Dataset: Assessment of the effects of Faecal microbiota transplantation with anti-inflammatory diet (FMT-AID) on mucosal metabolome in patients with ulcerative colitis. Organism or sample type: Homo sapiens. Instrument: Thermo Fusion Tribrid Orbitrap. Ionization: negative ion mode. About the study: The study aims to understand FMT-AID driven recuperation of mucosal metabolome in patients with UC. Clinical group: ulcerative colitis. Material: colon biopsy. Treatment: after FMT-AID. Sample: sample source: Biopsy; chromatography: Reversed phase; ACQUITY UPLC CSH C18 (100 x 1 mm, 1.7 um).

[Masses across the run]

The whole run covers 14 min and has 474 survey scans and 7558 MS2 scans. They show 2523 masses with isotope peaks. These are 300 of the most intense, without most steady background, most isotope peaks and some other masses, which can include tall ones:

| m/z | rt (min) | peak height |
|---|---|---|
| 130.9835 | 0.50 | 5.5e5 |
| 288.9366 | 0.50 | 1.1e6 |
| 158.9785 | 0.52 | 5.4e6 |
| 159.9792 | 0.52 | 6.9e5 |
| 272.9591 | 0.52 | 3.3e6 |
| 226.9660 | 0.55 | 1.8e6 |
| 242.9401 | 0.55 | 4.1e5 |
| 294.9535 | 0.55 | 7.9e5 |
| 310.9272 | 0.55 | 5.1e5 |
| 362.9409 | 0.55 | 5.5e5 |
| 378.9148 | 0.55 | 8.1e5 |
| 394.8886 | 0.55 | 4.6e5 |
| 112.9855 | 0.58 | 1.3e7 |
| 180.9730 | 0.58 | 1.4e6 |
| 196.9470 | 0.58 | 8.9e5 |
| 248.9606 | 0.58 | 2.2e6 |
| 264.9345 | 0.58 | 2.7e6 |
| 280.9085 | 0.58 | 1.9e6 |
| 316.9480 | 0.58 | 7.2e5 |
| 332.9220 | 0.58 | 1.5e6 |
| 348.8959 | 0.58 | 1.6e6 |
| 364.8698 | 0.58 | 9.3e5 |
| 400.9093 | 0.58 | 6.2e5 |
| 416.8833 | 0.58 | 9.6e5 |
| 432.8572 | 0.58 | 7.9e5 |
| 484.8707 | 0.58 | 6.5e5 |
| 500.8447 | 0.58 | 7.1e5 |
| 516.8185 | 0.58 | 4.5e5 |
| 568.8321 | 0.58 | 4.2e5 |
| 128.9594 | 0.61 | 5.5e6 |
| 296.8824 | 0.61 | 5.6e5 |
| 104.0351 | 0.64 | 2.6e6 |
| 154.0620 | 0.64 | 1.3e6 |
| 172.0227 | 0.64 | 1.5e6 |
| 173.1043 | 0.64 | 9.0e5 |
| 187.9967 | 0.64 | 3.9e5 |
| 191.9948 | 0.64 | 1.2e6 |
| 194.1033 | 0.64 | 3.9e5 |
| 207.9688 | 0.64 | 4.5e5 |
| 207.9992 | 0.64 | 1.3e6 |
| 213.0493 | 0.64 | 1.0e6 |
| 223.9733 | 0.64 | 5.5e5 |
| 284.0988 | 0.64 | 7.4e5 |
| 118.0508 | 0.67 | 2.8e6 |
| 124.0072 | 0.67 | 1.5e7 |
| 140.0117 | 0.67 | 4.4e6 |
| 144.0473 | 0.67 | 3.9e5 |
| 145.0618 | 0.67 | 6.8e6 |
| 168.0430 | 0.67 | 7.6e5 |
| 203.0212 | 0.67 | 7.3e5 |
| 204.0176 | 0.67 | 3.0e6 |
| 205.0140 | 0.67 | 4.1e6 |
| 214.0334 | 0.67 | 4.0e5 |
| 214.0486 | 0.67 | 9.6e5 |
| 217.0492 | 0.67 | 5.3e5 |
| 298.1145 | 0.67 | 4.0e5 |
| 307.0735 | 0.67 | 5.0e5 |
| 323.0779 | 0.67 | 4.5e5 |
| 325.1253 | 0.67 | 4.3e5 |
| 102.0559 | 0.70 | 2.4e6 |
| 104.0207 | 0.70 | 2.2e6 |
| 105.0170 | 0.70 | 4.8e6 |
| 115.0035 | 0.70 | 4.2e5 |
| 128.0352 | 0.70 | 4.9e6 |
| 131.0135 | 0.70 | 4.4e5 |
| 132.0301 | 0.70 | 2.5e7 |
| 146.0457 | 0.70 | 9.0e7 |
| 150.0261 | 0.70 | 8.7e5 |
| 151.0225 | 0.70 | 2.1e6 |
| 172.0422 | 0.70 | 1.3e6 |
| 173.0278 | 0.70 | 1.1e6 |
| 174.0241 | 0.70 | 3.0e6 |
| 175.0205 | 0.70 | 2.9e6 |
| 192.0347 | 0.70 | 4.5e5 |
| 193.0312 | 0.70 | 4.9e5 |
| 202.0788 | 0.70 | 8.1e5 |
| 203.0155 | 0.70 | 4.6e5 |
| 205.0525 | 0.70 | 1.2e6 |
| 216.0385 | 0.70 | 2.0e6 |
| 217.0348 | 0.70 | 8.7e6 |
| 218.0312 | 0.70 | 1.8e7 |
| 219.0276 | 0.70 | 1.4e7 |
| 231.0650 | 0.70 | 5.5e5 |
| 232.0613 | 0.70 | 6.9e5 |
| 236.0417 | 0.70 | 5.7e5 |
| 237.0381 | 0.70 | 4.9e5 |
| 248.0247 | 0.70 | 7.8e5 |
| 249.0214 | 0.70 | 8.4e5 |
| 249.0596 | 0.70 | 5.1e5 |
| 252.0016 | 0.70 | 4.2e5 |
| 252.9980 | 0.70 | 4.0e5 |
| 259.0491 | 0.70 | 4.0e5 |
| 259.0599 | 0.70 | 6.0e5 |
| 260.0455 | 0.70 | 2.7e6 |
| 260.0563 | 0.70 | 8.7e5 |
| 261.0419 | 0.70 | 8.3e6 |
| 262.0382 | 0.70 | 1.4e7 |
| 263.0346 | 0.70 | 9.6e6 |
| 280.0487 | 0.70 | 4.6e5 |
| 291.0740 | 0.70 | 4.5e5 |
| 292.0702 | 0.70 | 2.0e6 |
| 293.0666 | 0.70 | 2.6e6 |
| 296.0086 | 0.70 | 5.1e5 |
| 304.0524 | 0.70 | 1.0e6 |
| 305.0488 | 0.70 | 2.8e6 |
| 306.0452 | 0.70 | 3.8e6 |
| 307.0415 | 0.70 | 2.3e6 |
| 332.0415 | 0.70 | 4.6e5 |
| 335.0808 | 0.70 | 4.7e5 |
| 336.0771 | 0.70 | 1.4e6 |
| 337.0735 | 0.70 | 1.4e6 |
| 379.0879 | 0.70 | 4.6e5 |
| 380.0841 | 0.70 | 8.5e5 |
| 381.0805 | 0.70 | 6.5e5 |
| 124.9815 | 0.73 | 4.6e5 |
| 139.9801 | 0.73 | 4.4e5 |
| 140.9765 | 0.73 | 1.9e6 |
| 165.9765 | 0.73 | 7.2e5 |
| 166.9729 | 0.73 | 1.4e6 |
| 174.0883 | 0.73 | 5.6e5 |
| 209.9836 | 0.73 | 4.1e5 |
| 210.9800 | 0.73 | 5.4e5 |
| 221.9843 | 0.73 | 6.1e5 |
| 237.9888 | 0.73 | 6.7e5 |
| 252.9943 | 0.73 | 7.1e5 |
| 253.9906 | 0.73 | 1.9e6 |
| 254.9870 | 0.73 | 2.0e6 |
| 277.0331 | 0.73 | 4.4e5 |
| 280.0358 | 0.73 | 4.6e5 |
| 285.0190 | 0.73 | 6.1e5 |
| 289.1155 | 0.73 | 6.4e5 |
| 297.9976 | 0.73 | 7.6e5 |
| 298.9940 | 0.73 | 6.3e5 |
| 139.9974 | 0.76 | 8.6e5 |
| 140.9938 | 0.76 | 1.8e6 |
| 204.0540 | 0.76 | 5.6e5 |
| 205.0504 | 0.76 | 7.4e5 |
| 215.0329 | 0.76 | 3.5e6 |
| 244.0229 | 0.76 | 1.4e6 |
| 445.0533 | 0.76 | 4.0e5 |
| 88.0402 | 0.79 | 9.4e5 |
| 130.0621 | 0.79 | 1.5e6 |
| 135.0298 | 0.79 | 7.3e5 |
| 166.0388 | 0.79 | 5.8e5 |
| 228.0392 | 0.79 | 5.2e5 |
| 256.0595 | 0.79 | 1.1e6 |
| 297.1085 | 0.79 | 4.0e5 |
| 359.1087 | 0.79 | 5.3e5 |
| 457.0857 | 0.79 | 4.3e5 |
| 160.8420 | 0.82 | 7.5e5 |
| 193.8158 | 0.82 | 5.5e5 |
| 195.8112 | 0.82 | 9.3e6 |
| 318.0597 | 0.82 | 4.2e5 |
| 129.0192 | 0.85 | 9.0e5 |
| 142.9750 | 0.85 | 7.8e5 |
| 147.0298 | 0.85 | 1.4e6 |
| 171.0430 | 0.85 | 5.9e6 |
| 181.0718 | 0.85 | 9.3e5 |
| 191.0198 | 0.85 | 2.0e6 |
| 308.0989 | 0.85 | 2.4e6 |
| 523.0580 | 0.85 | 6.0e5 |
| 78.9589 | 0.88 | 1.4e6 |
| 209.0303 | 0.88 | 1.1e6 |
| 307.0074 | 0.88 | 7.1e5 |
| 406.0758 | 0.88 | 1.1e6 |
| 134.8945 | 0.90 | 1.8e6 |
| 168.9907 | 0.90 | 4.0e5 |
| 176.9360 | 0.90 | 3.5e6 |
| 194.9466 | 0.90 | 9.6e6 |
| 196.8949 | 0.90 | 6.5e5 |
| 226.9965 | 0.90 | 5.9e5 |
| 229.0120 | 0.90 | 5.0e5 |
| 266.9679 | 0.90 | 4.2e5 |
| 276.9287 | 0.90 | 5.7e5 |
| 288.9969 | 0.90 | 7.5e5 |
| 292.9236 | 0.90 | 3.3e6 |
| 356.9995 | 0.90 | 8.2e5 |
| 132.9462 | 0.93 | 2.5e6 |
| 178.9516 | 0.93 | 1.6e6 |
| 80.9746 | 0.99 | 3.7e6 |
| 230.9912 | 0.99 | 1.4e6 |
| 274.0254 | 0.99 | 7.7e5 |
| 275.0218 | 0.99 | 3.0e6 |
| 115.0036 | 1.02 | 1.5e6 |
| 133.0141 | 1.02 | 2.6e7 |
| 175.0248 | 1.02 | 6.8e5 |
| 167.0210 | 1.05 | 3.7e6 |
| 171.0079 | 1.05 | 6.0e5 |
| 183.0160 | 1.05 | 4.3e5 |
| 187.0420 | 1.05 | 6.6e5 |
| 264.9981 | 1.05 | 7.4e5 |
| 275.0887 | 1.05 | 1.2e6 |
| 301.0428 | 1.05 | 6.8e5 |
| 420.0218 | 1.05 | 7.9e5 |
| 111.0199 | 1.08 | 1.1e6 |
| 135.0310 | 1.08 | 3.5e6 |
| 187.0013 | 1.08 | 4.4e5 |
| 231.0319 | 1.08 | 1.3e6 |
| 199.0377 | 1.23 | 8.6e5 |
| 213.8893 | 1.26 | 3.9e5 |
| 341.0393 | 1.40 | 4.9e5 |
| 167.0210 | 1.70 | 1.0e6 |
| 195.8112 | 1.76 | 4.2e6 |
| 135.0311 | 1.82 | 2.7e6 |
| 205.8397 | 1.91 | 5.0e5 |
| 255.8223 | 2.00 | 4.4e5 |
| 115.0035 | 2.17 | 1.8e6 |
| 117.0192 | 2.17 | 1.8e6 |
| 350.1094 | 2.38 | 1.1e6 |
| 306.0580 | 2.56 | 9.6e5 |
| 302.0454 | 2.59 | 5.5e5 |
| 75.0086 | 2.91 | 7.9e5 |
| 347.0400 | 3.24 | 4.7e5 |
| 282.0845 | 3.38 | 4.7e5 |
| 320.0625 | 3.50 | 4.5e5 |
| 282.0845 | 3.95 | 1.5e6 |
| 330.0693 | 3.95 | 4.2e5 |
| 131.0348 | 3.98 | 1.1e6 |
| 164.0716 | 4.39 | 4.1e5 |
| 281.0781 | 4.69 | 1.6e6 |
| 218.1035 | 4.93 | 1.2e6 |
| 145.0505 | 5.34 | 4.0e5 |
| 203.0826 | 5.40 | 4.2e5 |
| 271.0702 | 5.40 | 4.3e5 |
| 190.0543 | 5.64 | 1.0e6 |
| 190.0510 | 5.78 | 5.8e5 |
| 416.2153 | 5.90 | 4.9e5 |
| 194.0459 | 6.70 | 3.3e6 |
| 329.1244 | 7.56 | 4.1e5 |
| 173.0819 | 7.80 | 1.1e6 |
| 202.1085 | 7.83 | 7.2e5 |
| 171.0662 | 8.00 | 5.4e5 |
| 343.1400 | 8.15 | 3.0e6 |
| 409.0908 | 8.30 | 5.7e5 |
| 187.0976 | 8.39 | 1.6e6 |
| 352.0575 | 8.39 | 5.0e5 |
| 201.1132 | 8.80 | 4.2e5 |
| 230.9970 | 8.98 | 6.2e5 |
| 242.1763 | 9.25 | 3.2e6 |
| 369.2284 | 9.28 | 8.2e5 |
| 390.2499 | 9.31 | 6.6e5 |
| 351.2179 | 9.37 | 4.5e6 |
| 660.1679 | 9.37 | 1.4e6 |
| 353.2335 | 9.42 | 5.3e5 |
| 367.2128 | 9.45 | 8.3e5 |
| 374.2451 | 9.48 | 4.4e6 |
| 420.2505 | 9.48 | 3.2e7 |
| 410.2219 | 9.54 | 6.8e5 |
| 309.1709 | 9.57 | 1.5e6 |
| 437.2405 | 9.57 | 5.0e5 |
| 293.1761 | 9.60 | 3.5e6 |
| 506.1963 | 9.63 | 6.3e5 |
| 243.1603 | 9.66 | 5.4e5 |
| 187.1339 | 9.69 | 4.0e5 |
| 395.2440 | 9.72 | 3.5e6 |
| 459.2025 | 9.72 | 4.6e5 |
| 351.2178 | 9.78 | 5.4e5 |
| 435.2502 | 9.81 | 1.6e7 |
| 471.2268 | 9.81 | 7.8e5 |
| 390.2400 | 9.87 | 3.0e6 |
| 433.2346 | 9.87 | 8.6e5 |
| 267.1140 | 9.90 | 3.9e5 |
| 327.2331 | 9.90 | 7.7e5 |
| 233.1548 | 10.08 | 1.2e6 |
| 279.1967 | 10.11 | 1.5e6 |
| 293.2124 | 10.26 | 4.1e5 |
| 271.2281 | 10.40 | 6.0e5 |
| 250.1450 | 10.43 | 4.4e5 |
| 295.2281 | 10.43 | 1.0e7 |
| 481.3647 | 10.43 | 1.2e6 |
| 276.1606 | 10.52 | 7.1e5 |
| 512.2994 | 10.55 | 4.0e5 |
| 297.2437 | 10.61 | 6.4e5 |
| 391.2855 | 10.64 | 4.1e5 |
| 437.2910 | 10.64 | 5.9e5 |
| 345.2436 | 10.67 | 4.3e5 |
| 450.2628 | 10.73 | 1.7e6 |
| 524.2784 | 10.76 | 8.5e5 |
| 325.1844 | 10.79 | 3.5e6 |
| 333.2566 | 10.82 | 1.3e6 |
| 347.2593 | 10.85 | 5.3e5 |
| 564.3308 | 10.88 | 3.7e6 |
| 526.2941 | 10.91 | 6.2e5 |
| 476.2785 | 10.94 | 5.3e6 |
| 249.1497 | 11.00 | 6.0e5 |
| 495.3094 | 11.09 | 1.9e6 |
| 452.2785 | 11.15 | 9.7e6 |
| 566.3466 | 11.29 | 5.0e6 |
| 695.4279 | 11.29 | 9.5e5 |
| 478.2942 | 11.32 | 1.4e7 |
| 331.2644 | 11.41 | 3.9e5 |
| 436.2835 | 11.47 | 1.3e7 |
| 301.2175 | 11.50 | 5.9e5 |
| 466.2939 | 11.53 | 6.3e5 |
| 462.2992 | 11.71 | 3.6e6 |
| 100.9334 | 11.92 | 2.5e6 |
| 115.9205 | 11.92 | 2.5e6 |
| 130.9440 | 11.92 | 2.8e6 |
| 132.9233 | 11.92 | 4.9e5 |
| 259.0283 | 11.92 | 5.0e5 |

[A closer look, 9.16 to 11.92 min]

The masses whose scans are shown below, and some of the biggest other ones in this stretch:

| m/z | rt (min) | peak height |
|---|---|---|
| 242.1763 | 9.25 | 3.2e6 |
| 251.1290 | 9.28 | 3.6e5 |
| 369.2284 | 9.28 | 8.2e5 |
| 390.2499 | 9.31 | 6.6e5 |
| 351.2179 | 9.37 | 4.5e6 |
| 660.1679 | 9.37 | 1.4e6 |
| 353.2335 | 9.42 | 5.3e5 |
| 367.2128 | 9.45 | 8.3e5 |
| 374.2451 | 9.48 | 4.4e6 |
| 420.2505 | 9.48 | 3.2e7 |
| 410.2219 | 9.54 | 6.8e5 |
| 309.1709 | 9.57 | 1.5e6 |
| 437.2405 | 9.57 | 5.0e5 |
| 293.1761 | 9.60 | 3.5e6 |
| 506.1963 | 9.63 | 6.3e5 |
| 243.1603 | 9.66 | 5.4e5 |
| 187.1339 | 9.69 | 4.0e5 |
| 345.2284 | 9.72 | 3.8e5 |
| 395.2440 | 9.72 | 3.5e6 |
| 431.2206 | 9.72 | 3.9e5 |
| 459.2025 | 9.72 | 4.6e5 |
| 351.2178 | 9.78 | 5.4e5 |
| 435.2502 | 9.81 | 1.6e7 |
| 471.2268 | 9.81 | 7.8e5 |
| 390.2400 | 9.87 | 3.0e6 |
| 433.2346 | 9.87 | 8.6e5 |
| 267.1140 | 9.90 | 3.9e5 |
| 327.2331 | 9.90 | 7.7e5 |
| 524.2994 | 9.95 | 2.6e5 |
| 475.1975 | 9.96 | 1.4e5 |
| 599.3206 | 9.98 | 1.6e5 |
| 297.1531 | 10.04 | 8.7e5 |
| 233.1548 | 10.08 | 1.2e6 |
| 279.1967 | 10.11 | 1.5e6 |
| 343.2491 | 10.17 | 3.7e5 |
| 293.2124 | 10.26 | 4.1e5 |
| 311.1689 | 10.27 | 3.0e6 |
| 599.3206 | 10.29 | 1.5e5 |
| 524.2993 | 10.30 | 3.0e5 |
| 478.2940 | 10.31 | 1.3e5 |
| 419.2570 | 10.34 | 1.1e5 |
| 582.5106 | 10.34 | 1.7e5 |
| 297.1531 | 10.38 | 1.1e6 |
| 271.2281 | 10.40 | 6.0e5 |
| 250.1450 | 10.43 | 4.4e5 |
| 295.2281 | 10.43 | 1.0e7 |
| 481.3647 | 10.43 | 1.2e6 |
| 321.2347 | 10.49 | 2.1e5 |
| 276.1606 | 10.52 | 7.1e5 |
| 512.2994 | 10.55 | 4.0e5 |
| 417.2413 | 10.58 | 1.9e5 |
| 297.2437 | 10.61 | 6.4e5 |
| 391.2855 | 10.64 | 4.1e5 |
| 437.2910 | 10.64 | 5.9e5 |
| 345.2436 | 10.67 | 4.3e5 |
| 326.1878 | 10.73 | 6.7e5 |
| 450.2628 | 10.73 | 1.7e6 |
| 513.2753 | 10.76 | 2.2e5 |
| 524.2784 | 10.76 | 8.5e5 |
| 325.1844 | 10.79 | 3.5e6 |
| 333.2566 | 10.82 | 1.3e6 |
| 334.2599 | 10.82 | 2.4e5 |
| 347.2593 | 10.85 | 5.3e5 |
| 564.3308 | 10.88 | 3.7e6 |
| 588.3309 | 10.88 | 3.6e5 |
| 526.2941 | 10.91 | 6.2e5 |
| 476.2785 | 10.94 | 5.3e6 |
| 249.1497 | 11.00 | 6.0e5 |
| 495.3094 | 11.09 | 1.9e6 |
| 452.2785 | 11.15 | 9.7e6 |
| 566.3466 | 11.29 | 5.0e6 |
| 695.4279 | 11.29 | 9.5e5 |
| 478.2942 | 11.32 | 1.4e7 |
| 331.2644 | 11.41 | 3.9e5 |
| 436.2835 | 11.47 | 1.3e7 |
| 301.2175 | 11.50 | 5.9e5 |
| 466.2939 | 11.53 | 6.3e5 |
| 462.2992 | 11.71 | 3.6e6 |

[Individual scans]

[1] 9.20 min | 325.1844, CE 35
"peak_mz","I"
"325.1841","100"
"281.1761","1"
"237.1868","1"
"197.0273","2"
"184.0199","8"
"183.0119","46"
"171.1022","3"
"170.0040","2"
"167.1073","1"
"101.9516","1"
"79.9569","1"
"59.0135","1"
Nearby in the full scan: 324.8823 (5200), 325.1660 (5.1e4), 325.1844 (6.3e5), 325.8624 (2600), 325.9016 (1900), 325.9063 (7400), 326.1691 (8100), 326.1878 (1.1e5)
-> Tentatively 4-dodecan-6-ylbenzenesulfonic acid, CCCCCCC(CCCCC)c1ccc(S(=O)(=O)O)cc1 or a related isomer (C18H30O3S, [M-H]-). (p = 0.52).
Peaks:
  325.1841 = C18H29O3S- precursor
  197.0273 = C9H9O3S- (loss of C9H20)
  184.0199 = C8H8O3S-•
  183.0119 = C8H7O3S- (loss of C10H22)
  171.1022 = C9H15O3- (loss of C9H14S)

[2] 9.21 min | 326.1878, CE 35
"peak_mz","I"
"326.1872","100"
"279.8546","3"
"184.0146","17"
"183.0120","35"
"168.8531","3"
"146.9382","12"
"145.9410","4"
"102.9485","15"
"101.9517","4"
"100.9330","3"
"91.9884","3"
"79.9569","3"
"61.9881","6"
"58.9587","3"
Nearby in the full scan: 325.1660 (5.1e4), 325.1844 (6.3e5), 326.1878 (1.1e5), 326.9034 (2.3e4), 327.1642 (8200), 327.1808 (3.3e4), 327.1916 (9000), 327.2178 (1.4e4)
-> Ion formula C18H29O3S-; adduct and structure open. What was isolated is the M+1 isotope of that ion.

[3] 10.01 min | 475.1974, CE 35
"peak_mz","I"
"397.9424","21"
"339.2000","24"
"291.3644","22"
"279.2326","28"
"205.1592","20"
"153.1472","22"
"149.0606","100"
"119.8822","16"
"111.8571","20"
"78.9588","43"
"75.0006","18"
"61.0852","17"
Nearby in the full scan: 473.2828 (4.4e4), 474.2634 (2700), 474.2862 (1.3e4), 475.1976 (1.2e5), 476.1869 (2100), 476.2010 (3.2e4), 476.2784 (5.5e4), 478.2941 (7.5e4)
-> Ion formula probably C25H31O9-. This scan alone may not settle the call. Some main peaks are unassigned, so the spectrum may be mixed.

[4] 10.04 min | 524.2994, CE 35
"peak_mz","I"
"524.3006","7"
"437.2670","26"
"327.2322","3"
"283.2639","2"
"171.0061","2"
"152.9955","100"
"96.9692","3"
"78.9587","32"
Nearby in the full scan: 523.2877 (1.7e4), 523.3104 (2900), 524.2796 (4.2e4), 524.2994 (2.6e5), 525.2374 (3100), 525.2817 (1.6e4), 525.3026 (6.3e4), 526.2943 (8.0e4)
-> C24H48NO9P, seen as [M-H]-: LPS 18:0.
Peaks:
  524.3006 = C24H47NO9P- precursor
  437.2670 = C21H42O7P- (loss of C3H5NO2)
  283.2639 = C18H35O2-
  171.0061 = C3H8O6P-
  152.9955 = C3H6O5P-
  78.9587 = O3P-

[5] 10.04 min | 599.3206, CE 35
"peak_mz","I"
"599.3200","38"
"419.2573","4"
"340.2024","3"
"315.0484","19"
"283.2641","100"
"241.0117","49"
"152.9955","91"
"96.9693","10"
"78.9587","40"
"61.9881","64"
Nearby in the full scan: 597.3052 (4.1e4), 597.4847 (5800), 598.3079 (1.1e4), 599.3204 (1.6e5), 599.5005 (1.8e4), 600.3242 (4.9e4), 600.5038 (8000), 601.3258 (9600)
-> Lipid: LPI 18:0 (C27H53O12P, [M-H]-).
Peaks:
  599.3200 = C27H52O12P- precursor
  315.0484 = C9H16O10P-
  283.2641 = C18H35O2-
  241.0117 = C6H10O8P-
  152.9955 = C3H6O5P-
  96.9693 = H2O4P-
  78.9587 = O3P-

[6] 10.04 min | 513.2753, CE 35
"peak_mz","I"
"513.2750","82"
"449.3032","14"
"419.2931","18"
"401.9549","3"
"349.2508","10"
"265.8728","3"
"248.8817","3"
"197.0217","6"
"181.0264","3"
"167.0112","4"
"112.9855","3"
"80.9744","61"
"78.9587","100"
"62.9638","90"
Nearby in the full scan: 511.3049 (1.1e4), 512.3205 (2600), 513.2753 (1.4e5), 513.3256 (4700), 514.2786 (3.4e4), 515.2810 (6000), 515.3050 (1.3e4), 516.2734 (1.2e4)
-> Formula only (level 4): ion C23H47O8P2-; adduct uncertain.
Peaks:
  513.2750 = C23H47O8P2- precursor
  419.2931 = C22H44O5P- (loss of CH3O3P)
  349.2508 = C18H38O4P- (loss of C5H9O4P)
  80.9744 = H2O3P-
  78.9587 = O3P-

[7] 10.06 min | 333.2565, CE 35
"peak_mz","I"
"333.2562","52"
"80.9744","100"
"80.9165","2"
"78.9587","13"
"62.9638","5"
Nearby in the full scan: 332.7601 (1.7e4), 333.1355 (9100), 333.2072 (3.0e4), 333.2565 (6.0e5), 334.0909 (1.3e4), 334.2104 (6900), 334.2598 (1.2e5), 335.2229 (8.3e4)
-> Ion C18H38O3P-, likely [M-H]- of C18H39O3P; structure open. (p = 0.95).
Peaks:
  333.2562 = C18H38O3P- precursor
  80.9744 = H2O3P-
  78.9587 = O3P-
Candidates for C18H39O3P [M-H]-, with the chance of each:
  29% CCCCCCCCCCCCCCCCCCO[PH](=O)O
  3% octadecan-3-yl dihydrogen phosphite, CCCCCCCCCCCCCCCC(CC)OP(O)O
  3% CC(C)CCCCCCCCCCCCCCCOP(O)O (in silico)
  65% something else

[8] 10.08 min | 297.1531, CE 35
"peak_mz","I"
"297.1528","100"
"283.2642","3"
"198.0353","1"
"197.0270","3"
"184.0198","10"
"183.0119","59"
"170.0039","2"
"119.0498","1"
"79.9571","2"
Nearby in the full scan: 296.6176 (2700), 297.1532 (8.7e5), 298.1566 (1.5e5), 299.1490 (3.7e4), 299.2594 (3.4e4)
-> Ion C16H25O3S-, likely [M-H]- of C16H26O3S; structure open. (p = 1.00).
Peaks:
  297.1528 = C16H25O3S- precursor
  197.0270 = C9H9O3S- (loss of C7H16)
  184.0198 = C8H8O3S-•
  183.0119 = C8H7O3S- (loss of C8H18)
Candidates for C16H26O3S [M-H]-, with the chance of each:
  19% 4-decan-3-ylbenzenesulfonic acid, CCCCCCCC(CC)c1ccc(S(=O)(=O)O)cc1
  7% 4-decan-2-ylbenzenesulfonic acid, CCCCCCCCC(C)c1ccc(S(=O)(=O)O)cc1
  5% 4-decylbenzenesulfonic acid, CCCCCCCCCCc1ccc(S(=O)(=O)O)cc1
  4% 4-decan-5-ylbenzenesulfonic acid, CCCCCC(CCCC)c1ccc(S(=O)(=O)O)cc1
  4% C10-LAS, CCCCCCC(CCC)c1ccc(S(=O)(=O)O)cc1
  61% something else

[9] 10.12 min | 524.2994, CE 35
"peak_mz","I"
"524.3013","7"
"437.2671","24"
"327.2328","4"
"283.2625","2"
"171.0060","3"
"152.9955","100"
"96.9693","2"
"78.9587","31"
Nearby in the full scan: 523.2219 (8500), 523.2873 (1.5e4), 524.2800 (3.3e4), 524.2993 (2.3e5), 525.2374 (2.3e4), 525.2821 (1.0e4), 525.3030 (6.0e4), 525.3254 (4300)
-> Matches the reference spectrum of LPS 18:0: C24H48NO9P, ion [M-H]-.
Peaks:
  524.3013 = C24H47NO9P- precursor
  437.2671 = C21H42O7P- (loss of C3H5NO2)
  171.0060 = C3H8O6P-
  152.9955 = C3H6O5P-
  78.9587 = O3P-

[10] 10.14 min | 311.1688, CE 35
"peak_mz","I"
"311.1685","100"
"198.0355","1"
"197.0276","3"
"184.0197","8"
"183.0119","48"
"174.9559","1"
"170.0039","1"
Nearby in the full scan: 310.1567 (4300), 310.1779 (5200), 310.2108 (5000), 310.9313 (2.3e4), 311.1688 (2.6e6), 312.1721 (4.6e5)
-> Ion C17H27O3S-, likely [M-H]- of C17H28O3S; structure open. (p = 0.99).
Peaks:
  311.1685 = C17H27O3S- precursor
  197.0276 = C9H9O3S- (loss of C8H18)
  184.0197 = C8H8O3S-•
  183.0119 = C8H7O3S- (loss of C9H20)
Candidates for C17H28O3S [M-H]-, with the chance of each:
  13% 4-undecan-3-ylbenzenesulfonic acid, CCCCCCCCC(CC)c1ccc(S(=O)(=O)O)cc1
  11% 4-undecan-6-ylbenzenesulfonic acid, CCCCCC(CCCCC)c1ccc(S(=O)(=O)O)cc1
  7% C11-LAS, CCCCCCC(CCCC)c1ccc(S(=O)(=O)O)cc1
  7% 4-undecan-2-ylbenzenesulfonic acid, CCCCCCCCCC(C)c1ccc(S(=O)(=O)O)cc1
  62% something else

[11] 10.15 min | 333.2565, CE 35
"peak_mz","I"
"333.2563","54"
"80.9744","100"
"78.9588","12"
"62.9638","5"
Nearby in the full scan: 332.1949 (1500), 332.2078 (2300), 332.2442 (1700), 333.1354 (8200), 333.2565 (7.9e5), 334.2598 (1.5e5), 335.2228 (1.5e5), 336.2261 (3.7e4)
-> Ion C18H38O3P-, likely [M-H]- of C18H39O3P; structure open. (p = 0.95).
Peaks:
  333.2563 = C18H38O3P- precursor
  80.9744 = H2O3P-
  78.9588 = O3P-
Candidates for C18H39O3P [M-H]-, with the chance of each:
  29% CCCCCCCCCCCCCCCCCCO[PH](=O)O
  3% octadecan-3-yl dihydrogen phosphite, CCCCCCCCCCCCCCCC(CC)OP(O)O
  3% CC(C)CCCCCCCCCCCCCCCOP(O)O (in silico)
  65% something else

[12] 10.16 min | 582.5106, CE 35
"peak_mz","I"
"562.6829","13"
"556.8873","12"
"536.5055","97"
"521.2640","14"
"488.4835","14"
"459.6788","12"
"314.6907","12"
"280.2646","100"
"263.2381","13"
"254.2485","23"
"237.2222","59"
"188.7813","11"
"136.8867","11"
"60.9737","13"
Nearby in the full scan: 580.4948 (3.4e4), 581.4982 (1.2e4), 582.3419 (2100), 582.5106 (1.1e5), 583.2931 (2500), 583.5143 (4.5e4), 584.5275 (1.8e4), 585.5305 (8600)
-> Ion formula C35H68NO5-; adduct and structure open. (p = 1.00).
Peaks:
  488.4835 = C33H62NO- (loss of C2H6O4)
  280.2646 = C18H34NO-
  263.2381 = C18H31O-
  254.2485 = C16H32NO-
  237.2222 = C16H29O-

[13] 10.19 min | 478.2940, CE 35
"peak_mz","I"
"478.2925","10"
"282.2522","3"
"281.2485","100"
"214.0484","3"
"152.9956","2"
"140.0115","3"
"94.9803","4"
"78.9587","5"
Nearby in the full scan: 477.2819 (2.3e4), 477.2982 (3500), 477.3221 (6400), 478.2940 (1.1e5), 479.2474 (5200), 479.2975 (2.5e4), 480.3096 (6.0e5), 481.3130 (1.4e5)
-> Level 3: LPE 18:1 | C23H46NO7P | [M-H]-.
Peaks:
  478.2925 = C23H45NO7P- precursor
  281.2485 = C18H33O2- (loss of C5H12NO5P)
  78.9587 = O3P-

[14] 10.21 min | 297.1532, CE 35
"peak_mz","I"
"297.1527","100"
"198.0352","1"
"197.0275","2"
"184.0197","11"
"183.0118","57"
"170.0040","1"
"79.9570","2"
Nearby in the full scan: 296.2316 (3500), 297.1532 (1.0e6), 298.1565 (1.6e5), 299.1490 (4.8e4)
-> Ion C16H25O3S-, likely [M-H]- of C16H26O3S; structure open. (p = 1.00).
Peaks:
  297.1527 = C16H25O3S- precursor
  184.0197 = C8H8O3S-•
  183.0118 = C8H7O3S- (loss of C8H18)
Candidates for C16H26O3S [M-H]-, with the chance of each:
  19% 4-decan-3-ylbenzenesulfonic acid, CCCCCCCC(CC)c1ccc(S(=O)(=O)O)cc1
  7% 4-decan-2-ylbenzenesulfonic acid, CCCCCCCCC(C)c1ccc(S(=O)(=O)O)cc1
  5% 4-decylbenzenesulfonic acid, CCCCCCCCCCc1ccc(S(=O)(=O)O)cc1
  4% 4-decan-5-ylbenzenesulfonic acid, CCCCCC(CCCC)c1ccc(S(=O)(=O)O)cc1
  4% C10-LAS, CCCCCCC(CCC)c1ccc(S(=O)(=O)O)cc1
  61% something else

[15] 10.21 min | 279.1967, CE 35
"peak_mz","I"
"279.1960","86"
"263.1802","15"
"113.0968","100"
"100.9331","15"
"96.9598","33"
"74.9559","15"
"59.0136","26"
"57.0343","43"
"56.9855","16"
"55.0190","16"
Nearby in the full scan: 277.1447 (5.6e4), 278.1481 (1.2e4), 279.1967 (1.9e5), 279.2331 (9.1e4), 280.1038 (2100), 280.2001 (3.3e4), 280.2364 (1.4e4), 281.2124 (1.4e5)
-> Ion formula C17H27O3-; adduct and structure open. (p = 1.00).
Peaks:
  279.1960 = C17H27O3- precursor
  113.0968 = C7H13O- (loss of C10H14O2)
  59.0136 = C2H3O2-
  57.0343 = C3H5O-
  55.0190 = C3H3O-

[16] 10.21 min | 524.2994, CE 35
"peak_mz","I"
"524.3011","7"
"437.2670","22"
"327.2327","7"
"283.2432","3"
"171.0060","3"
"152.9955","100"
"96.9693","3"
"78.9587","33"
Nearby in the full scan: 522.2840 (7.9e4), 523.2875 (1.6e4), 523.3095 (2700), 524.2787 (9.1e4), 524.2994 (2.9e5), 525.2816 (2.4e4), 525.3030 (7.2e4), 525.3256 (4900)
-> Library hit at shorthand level: LPS 18:0 | C24H48NO9P | [M-H]-.
Peaks:
  524.3011 = C24H47NO9P- precursor
  437.2670 = C21H42O7P- (loss of C3H5NO2)
  171.0060 = C3H8O6P-
  152.9955 = C3H6O5P-
  78.9587 = O3P-

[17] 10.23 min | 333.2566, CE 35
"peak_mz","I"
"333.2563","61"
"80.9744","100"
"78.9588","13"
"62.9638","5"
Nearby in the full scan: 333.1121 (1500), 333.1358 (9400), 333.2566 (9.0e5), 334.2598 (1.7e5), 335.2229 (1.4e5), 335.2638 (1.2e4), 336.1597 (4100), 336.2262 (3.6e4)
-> Ion C18H38O3P-, likely [M-H]- of C18H39O3P; structure open. (p = 0.95).
Peaks:
  333.2563 = C18H38O3P- precursor
  80.9744 = H2O3P-
  78.9588 = O3P-
Candidates for C18H39O3P [M-H]-, with the chance of each:
  29% CCCCCCCCCCCCCCCCCCO[PH](=O)O
  3% octadecan-3-yl dihydrogen phosphite, CCCCCCCCCCCCCCCC(CC)OP(O)O
  3% CC(C)CCCCCCCCCCCCCCCOP(O)O (in silico)
  65% something else

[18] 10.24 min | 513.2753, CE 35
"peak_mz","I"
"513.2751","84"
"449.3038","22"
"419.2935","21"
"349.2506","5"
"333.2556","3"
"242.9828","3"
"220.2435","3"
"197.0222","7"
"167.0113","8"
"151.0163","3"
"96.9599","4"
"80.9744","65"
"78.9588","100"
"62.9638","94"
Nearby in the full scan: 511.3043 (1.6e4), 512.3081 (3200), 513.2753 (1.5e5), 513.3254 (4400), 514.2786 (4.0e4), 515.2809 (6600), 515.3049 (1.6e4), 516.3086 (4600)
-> Precursor ion composition C23H47O8P2-; no structure assigned.
Peaks:
  513.2751 = C23H47O8P2- precursor
  419.2935 = C22H44O5P- (loss of CH3O3P)
  349.2506 = C18H38O4P- (loss of C5H9O4P)
  167.0113 = C4H8O5P-
  80.9744 = H2O3P-
  78.9588 = O3P-

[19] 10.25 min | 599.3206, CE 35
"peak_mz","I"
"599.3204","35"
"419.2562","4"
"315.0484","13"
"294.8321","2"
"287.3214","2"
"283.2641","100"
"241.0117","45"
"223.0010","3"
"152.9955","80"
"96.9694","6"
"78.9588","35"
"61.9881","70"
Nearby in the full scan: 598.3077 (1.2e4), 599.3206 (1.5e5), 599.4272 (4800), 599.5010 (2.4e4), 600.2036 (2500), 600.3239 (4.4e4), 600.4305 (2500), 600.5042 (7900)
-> Level 3: LPI 18:0 | C27H53O12P | [M-H]-. Branching and the place of the chain on the backbone are not determined.
Peaks:
  599.3204 = C27H52O12P- precursor
  315.0484 = C9H16O10P-
  283.2641 = C18H35O2-
  241.0117 = C6H10O8P-
  152.9955 = C3H6O5P-
  96.9694 = H2O4P-
  78.9588 = O3P-

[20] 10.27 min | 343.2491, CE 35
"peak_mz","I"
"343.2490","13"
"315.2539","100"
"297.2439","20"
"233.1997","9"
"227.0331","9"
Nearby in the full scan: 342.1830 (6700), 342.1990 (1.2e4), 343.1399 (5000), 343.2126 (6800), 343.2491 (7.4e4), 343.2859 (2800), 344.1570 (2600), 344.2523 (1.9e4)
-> Ion formula C19H35O5-; adduct and structure open. (p = 1.00). Likely class: Fatty Acyls.
Peaks:
  343.2490 = C19H35O5- precursor
  315.2539 = C18H35O4- (loss of CO)
  297.2439 = C18H33O3- (loss of CH2O2)

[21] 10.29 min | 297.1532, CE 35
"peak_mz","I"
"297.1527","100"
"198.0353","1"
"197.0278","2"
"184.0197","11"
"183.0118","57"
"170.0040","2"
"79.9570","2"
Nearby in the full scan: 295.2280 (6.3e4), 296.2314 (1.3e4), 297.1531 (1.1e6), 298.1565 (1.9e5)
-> Ion C16H25O3S-, likely [M-H]- of C16H26O3S; structure open. (p = 1.00). Likely class: Benzene and substituted derivatives.
Peaks:
  297.1527 = C16H25O3S- precursor
  197.0278 = C9H9O3S- (loss of C7H16)
  184.0197 = C8H8O3S-•
  183.0118 = C8H7O3S- (loss of C8H18)
Candidates for C16H26O3S [M-H]-, with the chance of each:
  19% 4-decan-3-ylbenzenesulfonic acid, CCCCCCCC(CC)c1ccc(S(=O)(=O)O)cc1
  7% 4-decan-2-ylbenzenesulfonic acid, CCCCCCCCC(C)c1ccc(S(=O)(=O)O)cc1
  5% 4-decylbenzenesulfonic acid, CCCCCCCCCCc1ccc(S(=O)(=O)O)cc1
  4% 4-decan-5-ylbenzenesulfonic acid, CCCCCC(CCCC)c1ccc(S(=O)(=O)O)cc1
  4% C10-LAS, CCCCCCC(CCC)c1ccc(S(=O)(=O)O)cc1
  61% something else

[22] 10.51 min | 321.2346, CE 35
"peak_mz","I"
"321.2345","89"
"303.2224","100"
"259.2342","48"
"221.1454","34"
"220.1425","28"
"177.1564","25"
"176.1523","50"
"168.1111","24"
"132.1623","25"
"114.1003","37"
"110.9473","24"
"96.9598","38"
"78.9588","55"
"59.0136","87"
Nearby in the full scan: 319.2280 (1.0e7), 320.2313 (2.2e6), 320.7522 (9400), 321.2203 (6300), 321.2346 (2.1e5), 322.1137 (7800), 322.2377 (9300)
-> Mass differences fit H2O to 303.2224. Formula: undetermined. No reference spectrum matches.

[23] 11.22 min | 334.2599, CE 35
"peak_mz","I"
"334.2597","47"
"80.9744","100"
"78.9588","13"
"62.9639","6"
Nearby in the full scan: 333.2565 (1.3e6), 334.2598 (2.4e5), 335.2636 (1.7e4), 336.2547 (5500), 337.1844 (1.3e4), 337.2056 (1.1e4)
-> Ion C18H38O3P-, likely [M-H]- of C18H39O3P; structure open. What was isolated is the M+1 isotope of that ion. (p = 0.88)

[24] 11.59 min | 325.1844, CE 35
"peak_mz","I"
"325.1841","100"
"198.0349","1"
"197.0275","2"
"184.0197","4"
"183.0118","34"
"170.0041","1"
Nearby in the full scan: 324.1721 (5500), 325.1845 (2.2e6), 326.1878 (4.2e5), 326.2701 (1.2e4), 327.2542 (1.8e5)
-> Tentatively 4-dodecan-6-ylbenzenesulfonic acid, CCCCCCC(CCCCC)c1ccc(S(=O)(=O)O)cc1 or a related isomer (C18H30O3S, [M-H]-). (p = 0.52).
Peaks:
  325.1841 = C18H29O3S- precursor
  197.0275 = C9H9O3S- (loss of C9H20)
  184.0197 = C8H8O3S-•
  183.0118 = C8H7O3S- (loss of C10H22)

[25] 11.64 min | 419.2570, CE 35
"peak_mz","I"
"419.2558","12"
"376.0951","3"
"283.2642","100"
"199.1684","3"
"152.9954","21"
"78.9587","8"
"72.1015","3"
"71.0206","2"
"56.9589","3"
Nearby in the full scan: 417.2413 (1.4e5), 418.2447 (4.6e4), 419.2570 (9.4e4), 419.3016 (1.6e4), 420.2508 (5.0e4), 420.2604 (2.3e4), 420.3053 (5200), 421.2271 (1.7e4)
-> Tentatively CPA(18:0/0:0), CCCCCCCCCCCCCCCCCC(=O)OCC1COP(=O)(O)O1 or a related isomer (C21H41O6P, [M-H]-). (p = 0.58). Likely class: Glycerophospholipids.
Peaks:
  419.2558 = C21H40O6P- precursor
  283.2642 = C18H35O2- (loss of C3H5O4P)
  152.9954 = C3H6O5P-
  78.9587 = O3P-

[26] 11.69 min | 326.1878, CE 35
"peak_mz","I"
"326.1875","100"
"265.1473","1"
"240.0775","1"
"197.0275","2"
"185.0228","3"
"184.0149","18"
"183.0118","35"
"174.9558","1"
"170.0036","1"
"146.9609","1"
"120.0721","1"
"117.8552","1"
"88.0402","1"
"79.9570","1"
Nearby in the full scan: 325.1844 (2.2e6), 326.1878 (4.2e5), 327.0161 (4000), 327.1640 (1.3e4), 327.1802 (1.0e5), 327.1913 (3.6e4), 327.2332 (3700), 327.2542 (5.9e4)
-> Ion C18H29O3S-, likely [M-H]- of C18H30O3S; structure open. (p = 0.93) Likely class: Benzene and substituted derivatives. What was isolated is the M+1 isotope of that ion.

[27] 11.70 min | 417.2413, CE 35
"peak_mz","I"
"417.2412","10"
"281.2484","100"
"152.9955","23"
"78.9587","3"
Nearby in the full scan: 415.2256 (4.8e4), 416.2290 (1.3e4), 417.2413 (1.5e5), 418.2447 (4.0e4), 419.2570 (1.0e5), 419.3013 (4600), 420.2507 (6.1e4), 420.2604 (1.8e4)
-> Tentatively CPA(18:1(9Z)/0:0), CCCCCCCCC=CCCCCCCCC(=O)OCC1COP(=O)(O)O1 or a related isomer (C21H39O6P, [M-H]-). (p = 0.66). Likely class: Glycerophospholipids.
Peaks:
  417.2412 = C21H38O6P- precursor
  281.2484 = C18H33O2- (loss of C3H5O4P)
  152.9955 = C3H6O5P-

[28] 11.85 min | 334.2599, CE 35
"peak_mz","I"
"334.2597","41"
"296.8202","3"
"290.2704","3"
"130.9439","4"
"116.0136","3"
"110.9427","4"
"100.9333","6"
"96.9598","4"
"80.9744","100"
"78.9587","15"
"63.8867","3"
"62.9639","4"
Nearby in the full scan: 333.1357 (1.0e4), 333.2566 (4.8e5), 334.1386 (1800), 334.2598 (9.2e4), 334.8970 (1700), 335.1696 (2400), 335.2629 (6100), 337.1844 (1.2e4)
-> Ion C18H38O3P-, likely [M-H]- of C18H39O3P; structure open. What was isolated is the M+1 isotope of that ion. (p = 0.88)

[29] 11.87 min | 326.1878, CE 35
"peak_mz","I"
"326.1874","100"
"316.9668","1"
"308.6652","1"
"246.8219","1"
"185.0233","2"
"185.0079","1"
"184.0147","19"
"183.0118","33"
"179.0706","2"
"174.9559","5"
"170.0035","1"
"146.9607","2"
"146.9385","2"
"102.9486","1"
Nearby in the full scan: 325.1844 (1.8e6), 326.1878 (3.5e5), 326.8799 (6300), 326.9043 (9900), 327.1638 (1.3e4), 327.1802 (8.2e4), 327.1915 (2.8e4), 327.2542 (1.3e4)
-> Tentatively 4-dodecan-6-ylbenzenesulfonic acid, CCCCCCC(CCCCC)c1ccc(S(=O)(=O)O)cc1 or a related isomer (C18H30O3S, [M-H]-). What was isolated is the M+1 isotope of that ion. (p = 0.51)

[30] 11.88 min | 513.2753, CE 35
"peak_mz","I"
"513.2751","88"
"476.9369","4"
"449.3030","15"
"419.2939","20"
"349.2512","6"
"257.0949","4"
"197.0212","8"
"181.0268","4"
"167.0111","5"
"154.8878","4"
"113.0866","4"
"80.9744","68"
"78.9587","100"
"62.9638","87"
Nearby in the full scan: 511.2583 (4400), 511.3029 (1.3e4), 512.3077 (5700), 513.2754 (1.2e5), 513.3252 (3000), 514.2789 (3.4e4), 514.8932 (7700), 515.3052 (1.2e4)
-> Tentative formulas, best first: C23H47O8P2- 0.90. If C23H47O8P2-: fragment formulas: 349.2512 C18H38O4P-, 181.0268 C5H10O5P-, 167.0111 C4H8O5P-, 80.9744 H2O3P-, 78.9587 O3P-. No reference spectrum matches.

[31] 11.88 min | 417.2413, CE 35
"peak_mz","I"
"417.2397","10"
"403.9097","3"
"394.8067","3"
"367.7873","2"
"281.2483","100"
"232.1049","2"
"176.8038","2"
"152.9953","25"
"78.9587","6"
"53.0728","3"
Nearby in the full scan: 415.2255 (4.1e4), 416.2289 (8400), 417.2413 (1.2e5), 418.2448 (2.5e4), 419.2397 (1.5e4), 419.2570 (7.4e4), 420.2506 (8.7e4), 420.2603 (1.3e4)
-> Tentatively CPA(18:1(9Z)/0:0), CCCCCCCCC=CCCCCCCCC(=O)OCC1COP(=O)(O)O1 or a related isomer (C21H39O6P, [M-H]-). (p = 0.66).
Peaks:
  417.2397 = C21H38O6P- precursor
  281.2483 = C18H33O2- (loss of C3H5O4P)
  152.9953 = C3H6O5P-
  78.9587 = O3P-

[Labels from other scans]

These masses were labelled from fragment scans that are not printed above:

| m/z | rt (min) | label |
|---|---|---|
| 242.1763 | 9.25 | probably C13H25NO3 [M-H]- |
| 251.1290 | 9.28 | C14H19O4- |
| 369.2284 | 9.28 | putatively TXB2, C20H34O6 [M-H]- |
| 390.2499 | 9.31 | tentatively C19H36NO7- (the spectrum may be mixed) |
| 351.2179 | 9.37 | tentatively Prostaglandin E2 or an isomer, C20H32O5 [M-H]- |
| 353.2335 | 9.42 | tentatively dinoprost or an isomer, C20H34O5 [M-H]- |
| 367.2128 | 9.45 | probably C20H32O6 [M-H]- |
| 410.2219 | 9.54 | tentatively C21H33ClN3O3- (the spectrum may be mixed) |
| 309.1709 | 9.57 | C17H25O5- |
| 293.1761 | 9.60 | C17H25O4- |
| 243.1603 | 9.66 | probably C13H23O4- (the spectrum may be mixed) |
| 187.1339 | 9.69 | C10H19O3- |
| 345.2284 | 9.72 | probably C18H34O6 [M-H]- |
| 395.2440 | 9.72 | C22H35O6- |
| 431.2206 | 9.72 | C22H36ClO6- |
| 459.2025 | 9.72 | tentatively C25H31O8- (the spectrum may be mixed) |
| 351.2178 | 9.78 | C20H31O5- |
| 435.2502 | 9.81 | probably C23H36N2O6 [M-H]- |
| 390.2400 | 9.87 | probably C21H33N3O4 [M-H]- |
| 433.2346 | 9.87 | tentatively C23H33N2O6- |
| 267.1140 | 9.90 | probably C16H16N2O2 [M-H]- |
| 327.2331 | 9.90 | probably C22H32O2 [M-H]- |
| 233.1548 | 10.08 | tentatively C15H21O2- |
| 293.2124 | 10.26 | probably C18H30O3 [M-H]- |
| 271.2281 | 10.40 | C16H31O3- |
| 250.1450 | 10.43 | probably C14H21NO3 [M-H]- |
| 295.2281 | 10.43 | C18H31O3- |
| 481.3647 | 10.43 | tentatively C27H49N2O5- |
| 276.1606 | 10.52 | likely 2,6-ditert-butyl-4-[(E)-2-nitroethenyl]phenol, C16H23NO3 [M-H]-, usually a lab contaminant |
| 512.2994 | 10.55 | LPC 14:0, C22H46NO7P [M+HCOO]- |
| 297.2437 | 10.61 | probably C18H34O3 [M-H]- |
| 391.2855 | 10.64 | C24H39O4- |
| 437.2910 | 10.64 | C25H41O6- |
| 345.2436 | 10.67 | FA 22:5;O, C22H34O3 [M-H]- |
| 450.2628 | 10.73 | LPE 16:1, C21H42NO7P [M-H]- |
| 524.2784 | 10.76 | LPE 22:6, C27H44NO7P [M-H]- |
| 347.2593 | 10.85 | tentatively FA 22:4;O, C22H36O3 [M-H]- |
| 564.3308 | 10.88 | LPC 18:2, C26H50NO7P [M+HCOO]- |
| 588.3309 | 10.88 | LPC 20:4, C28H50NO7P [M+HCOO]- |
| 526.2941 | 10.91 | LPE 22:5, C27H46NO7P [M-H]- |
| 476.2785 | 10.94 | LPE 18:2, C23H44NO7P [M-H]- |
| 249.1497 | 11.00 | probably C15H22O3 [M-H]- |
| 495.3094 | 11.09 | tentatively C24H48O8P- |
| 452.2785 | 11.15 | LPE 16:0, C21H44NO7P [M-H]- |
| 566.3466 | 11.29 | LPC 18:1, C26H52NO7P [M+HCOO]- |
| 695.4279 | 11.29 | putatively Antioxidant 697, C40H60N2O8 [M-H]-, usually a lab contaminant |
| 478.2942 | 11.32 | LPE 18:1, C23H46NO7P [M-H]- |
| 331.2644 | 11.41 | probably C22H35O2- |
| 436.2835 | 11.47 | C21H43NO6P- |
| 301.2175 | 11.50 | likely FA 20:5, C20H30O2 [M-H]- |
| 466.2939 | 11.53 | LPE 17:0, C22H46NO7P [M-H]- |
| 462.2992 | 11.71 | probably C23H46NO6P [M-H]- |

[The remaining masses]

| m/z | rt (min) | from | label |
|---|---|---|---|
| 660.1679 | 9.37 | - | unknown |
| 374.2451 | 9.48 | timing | probably [M-H]- of the molecule that gives 410.2219 (tentatively C21H33N3O3) |
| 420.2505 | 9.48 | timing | probably [M+HCOO]- of the molecule that gives 410.2219 (tentatively C21H33N3O3) |
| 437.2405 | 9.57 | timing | probably [M+NO3]- of the molecule that gives 410.2219 (tentatively C21H33N3O3) |
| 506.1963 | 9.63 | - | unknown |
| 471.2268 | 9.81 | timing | probably [M+Cl]- of the molecule that gives 435.2502 (C23H36N2O6) |
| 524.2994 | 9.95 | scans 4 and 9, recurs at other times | putatively LPS 18:0, C24H48NO9P [M-H]- (perhaps background, or a peak's tail) |
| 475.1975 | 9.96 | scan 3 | tentatively C25H31O9- (the spectrum may be mixed) |
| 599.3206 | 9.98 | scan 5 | LPI 18:0, C27H53O12P [M-H]- |
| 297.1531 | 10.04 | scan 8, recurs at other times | probably C16H26O3S [M-H]- (perhaps background, or a peak's tail) |
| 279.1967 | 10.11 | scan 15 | C17H27O3- |
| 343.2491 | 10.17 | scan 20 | C19H35O5- |
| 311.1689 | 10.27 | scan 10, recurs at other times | probably C17H28O3S [M-H]- (perhaps background, or a peak's tail) |
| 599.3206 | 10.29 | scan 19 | LPI 18:0, C27H53O12P [M-H]- |
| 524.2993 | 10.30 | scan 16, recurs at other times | putatively LPS 18:0, C24H48NO9P [M-H]- (perhaps background, or a peak's tail) |
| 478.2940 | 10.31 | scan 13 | LPE 18:1, C23H46NO7P [M-H]- |
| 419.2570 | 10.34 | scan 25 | tentatively CPA(18:0/0:0) or an isomer, C21H41O6P [M-H]- |
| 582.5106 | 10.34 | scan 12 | C35H68NO5- |
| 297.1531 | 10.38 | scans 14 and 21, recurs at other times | probably C16H26O3S [M-H]- (perhaps background, or a peak's tail) |
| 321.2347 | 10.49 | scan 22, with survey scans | probably an isotope peak of 319.2280 |
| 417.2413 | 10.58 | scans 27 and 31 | tentatively CPA(18:1(9Z)/0:0) or an isomer, C21H39O6P [M-H]- |
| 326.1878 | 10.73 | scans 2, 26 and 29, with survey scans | probably an isotope peak of 325.1844 |
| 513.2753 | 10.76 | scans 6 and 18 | C23H47O8P2- |
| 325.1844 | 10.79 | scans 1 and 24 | tentatively 4-dodecan-6-ylbenzenesulfonic acid or an isomer, C18H30O3S [M-H]-, usually a lab contaminant |
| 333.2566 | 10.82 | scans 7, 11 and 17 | probably C18H39O3P [M-H]- |
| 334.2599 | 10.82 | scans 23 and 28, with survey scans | probably an isotope peak of 333.2566 |

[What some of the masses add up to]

- At 9.54 min, 4 masses probably come from one molecule, C21H33N3O3: 410.2219 [M+Cl]-, 374.2451 [M-H]-, 420.2505 [M+HCOO]- and 437.2405 [M+NO3]-.
- At 9.81 min, 2 masses probably come from one molecule, C23H36N2O6: 435.2502 [M-H]- and 471.2268 [M+Cl]-.